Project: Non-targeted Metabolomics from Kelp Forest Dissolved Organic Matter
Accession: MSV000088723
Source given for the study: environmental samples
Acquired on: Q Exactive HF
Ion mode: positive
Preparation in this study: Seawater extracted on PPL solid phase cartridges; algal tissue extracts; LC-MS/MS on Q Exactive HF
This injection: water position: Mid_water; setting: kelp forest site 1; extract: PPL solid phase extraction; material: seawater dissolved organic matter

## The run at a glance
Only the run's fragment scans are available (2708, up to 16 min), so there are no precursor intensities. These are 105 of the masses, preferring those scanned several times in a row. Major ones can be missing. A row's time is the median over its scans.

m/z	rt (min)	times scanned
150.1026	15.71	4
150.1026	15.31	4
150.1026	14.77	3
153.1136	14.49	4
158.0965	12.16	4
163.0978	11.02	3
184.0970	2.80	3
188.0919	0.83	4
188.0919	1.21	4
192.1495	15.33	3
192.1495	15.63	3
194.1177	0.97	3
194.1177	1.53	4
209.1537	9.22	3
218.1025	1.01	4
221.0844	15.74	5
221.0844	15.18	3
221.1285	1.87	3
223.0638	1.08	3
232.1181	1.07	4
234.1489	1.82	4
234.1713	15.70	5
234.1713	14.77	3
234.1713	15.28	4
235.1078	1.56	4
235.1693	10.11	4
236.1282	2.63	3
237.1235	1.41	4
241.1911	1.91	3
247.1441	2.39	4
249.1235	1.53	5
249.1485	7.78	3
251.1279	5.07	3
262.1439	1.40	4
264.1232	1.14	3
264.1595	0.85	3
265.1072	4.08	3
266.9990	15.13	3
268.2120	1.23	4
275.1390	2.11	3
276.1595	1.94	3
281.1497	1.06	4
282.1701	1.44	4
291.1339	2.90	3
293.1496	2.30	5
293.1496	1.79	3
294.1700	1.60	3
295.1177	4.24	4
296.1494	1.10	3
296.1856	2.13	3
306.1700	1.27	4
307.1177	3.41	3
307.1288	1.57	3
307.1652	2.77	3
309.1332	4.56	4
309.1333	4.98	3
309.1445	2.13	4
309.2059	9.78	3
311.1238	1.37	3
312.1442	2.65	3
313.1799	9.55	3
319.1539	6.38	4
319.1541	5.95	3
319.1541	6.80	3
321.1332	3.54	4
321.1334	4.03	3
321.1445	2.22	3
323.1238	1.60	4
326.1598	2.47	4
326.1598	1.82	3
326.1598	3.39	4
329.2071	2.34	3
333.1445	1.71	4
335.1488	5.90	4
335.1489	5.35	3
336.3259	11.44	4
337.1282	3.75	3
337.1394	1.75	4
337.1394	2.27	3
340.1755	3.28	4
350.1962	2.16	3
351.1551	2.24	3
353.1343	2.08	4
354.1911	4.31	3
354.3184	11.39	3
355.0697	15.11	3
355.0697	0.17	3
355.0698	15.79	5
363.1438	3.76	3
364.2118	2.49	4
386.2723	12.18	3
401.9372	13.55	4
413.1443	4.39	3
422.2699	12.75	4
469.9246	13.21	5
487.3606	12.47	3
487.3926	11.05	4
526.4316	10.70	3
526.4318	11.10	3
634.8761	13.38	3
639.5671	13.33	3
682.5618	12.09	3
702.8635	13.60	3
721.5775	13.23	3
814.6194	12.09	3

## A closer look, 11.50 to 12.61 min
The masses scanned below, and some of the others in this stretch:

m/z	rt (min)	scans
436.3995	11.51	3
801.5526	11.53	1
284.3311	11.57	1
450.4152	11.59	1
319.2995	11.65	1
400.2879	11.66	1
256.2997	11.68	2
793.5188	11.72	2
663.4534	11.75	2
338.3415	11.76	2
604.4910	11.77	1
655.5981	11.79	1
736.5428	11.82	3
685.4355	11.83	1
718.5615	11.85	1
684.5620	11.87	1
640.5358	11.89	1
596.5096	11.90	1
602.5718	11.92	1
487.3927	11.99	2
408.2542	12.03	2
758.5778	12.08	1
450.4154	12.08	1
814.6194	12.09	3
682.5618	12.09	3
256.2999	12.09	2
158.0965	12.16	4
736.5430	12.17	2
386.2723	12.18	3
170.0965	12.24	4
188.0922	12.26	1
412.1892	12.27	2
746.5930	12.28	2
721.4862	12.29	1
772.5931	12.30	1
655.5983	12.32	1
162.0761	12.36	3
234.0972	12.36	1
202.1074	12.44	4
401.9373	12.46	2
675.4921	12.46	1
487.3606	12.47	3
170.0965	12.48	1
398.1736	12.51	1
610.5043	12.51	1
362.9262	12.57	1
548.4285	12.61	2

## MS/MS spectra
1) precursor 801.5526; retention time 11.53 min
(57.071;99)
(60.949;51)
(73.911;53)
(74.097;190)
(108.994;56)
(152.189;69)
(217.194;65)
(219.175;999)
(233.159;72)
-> Tentatively Irganox 3114, CC(C)(C)c1cc(Cn2c(=O)n(Cc3cc(C(C)(C)C)c(O)c(C(C)(C)C)c3)c(=O)n(Cc3cc(C(C)(C)C)c(O)c(C(C)(C)C)c3)c2=O)cc(C(C)(C)C)c1O (C48H69N3O6, [M+NH4]+).
Peak formulas, by exact mass: 57.071 = C4H9+ | 74.097 = C4H12N+ | 219.175 = C15H23O+
Candidates for C48H69N3O6 [M+NH4]+, with the chance of each: Irganox 3114, CC(C)(C)c1cc(Cn2c(=O)n(Cc3cc(C(C)(C)C)c(O)c(C(C)(C)C)c3)c(=O)n(Cc3cc(C(C)(C)C)c(O)c(C(C)(C)C)c3)c2=O)cc(C(C)(C)C)c1O 0.65 | not listed 0.35

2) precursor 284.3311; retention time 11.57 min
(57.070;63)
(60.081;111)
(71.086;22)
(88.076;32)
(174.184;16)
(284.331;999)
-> Ion formula C19H42N+; adduct and structure open. Likely class: Organonitrogen compounds.
Peak formulas, by exact mass: 57.070 = C4H9+ | 60.081 = C3H10N+ | 71.086 = C5H11+ | 284.331 = C19H42N+ (precursor)

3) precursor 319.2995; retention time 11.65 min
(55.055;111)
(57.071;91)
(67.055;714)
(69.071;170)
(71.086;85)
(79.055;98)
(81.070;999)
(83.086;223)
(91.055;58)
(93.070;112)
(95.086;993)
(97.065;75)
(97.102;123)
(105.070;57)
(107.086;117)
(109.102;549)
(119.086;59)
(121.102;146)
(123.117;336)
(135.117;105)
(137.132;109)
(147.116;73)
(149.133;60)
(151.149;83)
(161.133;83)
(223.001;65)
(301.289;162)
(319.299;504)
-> Ion formula C22H39O+; adduct and structure open.
Peak formulas, by exact mass: 55.055 = C4H7+ | 57.071 = C4H9+ | 67.055 = C5H7+ | 69.071 = C5H9+ | 71.086 = C5H11+ | 79.055 = C6H7+ | 81.070 = C6H9+ | 83.086 = C6H11+ | 91.055 = C7H7+ | 93.070 = C7H9+ | 95.086 = C7H11+ | 97.065 = C6H9O+ | 97.102 = C7H13+ | 105.070 = C8H9+ | 107.086 = C8H11+ | 109.102 = C8H13+ | 119.086 = C9H11+ | 121.102 = C9H13+ (C13H26O lost) | 123.117 = C9H15+ (C13H24O lost) | 135.117 = C10H15+ (C12H24O lost) | 137.132 = C10H17+ (C12H22O lost) | 149.133 = C11H17+ (C11H22O lost) | 151.149 = C11H19+ (C11H20O lost) | 161.133 = C12H17+ (C10H22O lost) | 301.289 = C22H37+ (H2O lost) | 319.299 = C22H39O+ (precursor)

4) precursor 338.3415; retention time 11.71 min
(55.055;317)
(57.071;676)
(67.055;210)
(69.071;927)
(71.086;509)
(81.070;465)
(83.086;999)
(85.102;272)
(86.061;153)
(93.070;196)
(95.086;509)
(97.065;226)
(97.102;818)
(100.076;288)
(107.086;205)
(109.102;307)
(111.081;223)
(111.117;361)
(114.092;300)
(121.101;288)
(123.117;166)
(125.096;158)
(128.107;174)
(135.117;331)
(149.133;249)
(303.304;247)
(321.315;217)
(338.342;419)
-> Ion formula C22H44NO+; adduct and structure open. May be an in-source fragment.
Peak formulas, by exact mass: 55.055 = C4H7+ | 57.071 = C4H9+ | 67.055 = C5H7+ | 69.071 = C5H9+ | 71.086 = C5H11+ | 81.070 = C6H9+ | 83.086 = C6H11+ | 85.102 = C6H13+ | 86.061 = C4H8NO+ | 93.070 = C7H9+ | 95.086 = C7H11+ | 97.065 = C6H9O+ | 97.102 = C7H13+ | 100.076 = C5H10NO+ | 107.086 = C8H11+ | 109.102 = C8H13+ | 111.081 = C7H11O+ | 111.117 = C8H15+ | 114.092 = C6H12NO+ | 121.101 = C9H13+ | 123.117 = C9H15+ | 125.096 = C8H13O+ | 128.107 = C7H14NO+ | 135.117 = C10H15+ | 149.133 = C11H17+ | 303.304 = C22H39+ (H2O + NH3 lost) | 321.315 = C22H41O+ (NH3 lost) | 338.342 = C22H44NO+ (precursor)

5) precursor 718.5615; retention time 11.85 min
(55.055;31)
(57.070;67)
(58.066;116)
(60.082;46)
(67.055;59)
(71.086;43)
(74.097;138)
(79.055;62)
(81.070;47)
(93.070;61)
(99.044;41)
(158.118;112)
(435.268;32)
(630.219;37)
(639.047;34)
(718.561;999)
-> Candidate ion formulas, none certain: C43H76NO7+ 0.83. If right, neutral C43H75NO7, [M+H]+. If C43H76NO7+: assigned product ions: 158.118 C8H16NO2+, 99.044 C5H7O2+, 93.070 C7H9+, 81.070 C6H9+, 79.055 C6H7+, 74.097 C4H12N+, 71.086 C5H11+, 67.055 C5H7+, 60.082 C3H10N+, 58.066 C3H8N+, 57.070 C4H9+, 55.055 C4H7+.

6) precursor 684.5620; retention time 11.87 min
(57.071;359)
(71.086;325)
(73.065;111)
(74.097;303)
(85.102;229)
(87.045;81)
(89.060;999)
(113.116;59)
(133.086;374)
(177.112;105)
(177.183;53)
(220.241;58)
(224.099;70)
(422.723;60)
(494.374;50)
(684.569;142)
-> Ion formula C36H78NO10+; adduct and structure open.
Peak formulas, by exact mass: 57.071 = C4H9+ | 71.086 = C5H11+ | 73.065 = C4H9O+ | 85.102 = C6H13+ | 87.045 = C4H7O2+ | 684.569 = C36H78NO10+ (precursor)

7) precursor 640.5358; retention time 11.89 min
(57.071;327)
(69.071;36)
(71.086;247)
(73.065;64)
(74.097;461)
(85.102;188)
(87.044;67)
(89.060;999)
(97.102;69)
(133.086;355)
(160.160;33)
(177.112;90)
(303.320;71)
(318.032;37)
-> Ion formula C34H74NO9+; adduct and structure open.
Peak formulas, by exact mass: 57.071 = C4H9+ | 71.086 = C5H11+ | 73.065 = C4H9O+ | 85.102 = C6H13+ | 87.044 = C4H7O2+ | 97.102 = C7H13+

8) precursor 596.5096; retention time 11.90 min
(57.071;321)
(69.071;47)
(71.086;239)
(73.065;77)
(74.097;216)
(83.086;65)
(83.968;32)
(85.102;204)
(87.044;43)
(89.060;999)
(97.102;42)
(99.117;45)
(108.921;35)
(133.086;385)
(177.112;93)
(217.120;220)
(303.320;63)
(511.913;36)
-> Ion formula C32H70NO8+; adduct and structure open.
Peak formulas, by exact mass: 57.071 = C4H9+ | 69.071 = C5H9+ | 71.086 = C5H11+ | 73.065 = C4H9O+ | 83.086 = C6H11+ | 85.102 = C6H13+ | 87.044 = C4H7O2+ | 97.102 = C7H13+ | 99.117 = C7H15+

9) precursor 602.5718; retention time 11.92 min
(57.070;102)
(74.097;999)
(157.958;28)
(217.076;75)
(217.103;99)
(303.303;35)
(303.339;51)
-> Candidate ion formulas, none certain: C36H76NO5+ 0.64. Small ions: 74.097 C4H12N+, 57.070 C4H9+.

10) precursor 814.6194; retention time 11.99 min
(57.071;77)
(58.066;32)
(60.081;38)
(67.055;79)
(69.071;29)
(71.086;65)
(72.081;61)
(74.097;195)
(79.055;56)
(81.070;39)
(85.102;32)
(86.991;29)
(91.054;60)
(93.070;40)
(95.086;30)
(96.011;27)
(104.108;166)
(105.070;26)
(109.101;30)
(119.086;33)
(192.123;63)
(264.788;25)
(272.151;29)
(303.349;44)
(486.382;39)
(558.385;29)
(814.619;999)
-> Small ions: 119.086 C9H11+, 109.101 C8H13+, 105.070 C8H9+, 104.108 C5H14NO+, 93.070 C7H9+, 91.054 C7H7+, 85.102 C6H13+, 81.070 C6H9+, 79.055 C6H7+, 74.097 C4H12N+, 72.081 C4H10N+, 67.055 C5H7+, 60.081 C3H10N+, 58.066 C3H8N+. Often a marker: 104.108 (choline), 91.054 (benzyl or tropylium); isomers are possible.

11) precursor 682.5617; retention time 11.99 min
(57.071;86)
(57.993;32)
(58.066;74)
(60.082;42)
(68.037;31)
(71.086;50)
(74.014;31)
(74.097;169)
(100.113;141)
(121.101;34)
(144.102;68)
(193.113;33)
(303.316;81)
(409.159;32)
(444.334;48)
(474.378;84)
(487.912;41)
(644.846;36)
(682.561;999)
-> Small ions: 121.101 C9H13+, 100.113 C6H14N+, 74.097 C4H12N+, 71.086 C5H11+.

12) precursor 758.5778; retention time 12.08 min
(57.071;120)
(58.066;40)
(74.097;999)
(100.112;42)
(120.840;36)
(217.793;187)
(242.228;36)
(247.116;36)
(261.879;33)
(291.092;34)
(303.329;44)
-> Small ions: 74.097 C4H12N+, 57.071 C4H9+.

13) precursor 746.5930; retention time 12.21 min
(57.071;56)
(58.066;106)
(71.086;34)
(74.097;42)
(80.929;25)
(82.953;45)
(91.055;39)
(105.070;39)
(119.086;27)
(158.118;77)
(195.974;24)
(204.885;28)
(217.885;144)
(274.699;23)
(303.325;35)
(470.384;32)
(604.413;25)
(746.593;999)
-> Small ions: 158.118 C8H16NO2+, 119.086 C9H11+, 105.070 C8H9+, 91.055 C7H7+, 74.097 C4H12N+, 71.086 C5H11+, 58.066 C3H8N+. Often a marker: 91.055 (benzyl or tropylium); isomers are possible.

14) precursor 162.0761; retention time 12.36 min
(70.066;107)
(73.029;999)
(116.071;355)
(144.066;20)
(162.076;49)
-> Ion formula C6H12NO4+; adduct and structure open.
Peak formulas, by exact mass: 70.066 = C4H8N+ (C2H4O4 lost) | 73.029 = C3H5O2+ (C3H7NO2 lost) | 116.071 = C5H10NO2+ (CH2O2 lost) | 162.076 = C6H12NO4+ (precursor)

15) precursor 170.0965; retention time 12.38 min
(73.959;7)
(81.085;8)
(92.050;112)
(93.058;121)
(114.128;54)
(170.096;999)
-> Ion formula C12H12N+; adduct and structure open.
Peak formulas, by exact mass: 92.050 = C6H6N+ (C6H6 lost) | 93.058 = C6H7N+• | 170.096 = C12H12N+ (precursor)

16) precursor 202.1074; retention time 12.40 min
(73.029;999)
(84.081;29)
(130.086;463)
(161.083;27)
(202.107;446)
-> Ion formula C9H16NO4+; adduct and structure open. Likely class: Carboxylic acids and derivatives.
Peak formulas, by exact mass: 73.029 = C3H5O2+ (C6H11NO2 lost) | 130.086 = C6H12NO2+ (C3H4O2 lost) | 202.107 = C9H16NO4+ (precursor)

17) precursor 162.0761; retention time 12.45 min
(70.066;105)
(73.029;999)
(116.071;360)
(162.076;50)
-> Ion formula C6H12NO4+; adduct and structure open.
Peak formulas, by exact mass: 70.066 = C4H8N+ (C2H4O4 lost) | 73.029 = C3H5O2+ (C3H7NO2 lost) | 116.071 = C5H10NO2+ (CH2O2 lost) | 162.076 = C6H12NO4+ (precursor)

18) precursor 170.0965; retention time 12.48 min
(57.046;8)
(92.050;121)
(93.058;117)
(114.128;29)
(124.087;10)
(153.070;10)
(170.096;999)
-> Ion formula C12H12N+; adduct and structure open.
Peak formulas, by exact mass: 92.050 = C6H6N+ (C6H6 lost) | 93.058 = C6H7N+• | 153.070 = C12H9+ (NH3 lost) | 170.096 = C12H12N+ (precursor)

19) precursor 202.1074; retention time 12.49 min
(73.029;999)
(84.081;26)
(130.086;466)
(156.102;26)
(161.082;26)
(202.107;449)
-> Ion formula C9H16NO4+; adduct and structure open.
Peak formulas, by exact mass: 73.029 = C3H5O2+ (C6H11NO2 lost) | 130.086 = C6H12NO2+ (C3H4O2 lost) | 202.107 = C9H16NO4+ (precursor)

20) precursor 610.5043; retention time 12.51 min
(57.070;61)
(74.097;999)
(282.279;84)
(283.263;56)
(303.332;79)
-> Best ion formula, uncertain: C36H68NO6+.
Peak formulas, by exact mass: 57.070 = C4H9+ | 74.097 = C4H12N+ | 282.279 = C18H36NO+ | 283.263 = C18H35O2+

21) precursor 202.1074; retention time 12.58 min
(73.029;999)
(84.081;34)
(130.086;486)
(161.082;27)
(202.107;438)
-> Ion formula C9H16NO4+; adduct and structure open. Likely class: Carboxylic acids and derivatives.
Peak formulas, by exact mass: 73.029 = C3H5O2+ (C6H11NO2 lost) | 130.086 = C6H12NO2+ (C3H4O2 lost) | 202.107 = C9H16NO4+ (precursor)

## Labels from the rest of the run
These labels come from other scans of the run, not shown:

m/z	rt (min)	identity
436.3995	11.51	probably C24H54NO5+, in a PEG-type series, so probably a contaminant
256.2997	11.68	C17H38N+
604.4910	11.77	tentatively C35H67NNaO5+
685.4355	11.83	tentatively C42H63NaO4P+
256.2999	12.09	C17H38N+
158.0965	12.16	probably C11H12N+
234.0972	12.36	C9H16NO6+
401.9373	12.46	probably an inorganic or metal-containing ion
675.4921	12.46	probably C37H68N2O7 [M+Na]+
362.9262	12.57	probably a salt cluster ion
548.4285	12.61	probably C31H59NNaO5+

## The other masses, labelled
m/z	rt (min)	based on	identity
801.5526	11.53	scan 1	tentatively Irganox 3114, C48H69N3O6 [M+NH4]+, usually a lab contaminant
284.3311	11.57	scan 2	C19H42N+
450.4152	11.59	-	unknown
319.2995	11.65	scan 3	C22H39O+
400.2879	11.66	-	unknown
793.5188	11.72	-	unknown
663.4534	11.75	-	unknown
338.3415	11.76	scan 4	C22H44NO+
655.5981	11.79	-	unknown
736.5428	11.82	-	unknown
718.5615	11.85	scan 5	unknown
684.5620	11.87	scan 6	C36H78NO10+
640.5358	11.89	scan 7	C34H74NO9+
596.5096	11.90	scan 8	C32H70NO8+
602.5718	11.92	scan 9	unknown
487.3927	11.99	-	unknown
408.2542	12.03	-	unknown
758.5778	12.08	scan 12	unknown
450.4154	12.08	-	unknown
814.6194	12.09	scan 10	unknown
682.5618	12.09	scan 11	unknown
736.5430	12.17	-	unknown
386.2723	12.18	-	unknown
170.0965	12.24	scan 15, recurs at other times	C12H12N+ (perhaps background, or a peak's tail)
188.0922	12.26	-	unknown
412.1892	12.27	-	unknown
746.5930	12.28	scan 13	unknown
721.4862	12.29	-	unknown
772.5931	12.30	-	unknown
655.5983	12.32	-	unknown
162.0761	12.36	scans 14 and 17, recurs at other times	C6H12NO4+ (perhaps background, or a peak's tail)
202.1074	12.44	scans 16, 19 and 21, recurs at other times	C9H16NO4+ (perhaps background, or a peak's tail)
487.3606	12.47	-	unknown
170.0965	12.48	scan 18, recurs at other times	C12H12N+ (perhaps background, or a peak's tail)
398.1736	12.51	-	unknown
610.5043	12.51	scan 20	tentatively C36H68NO6+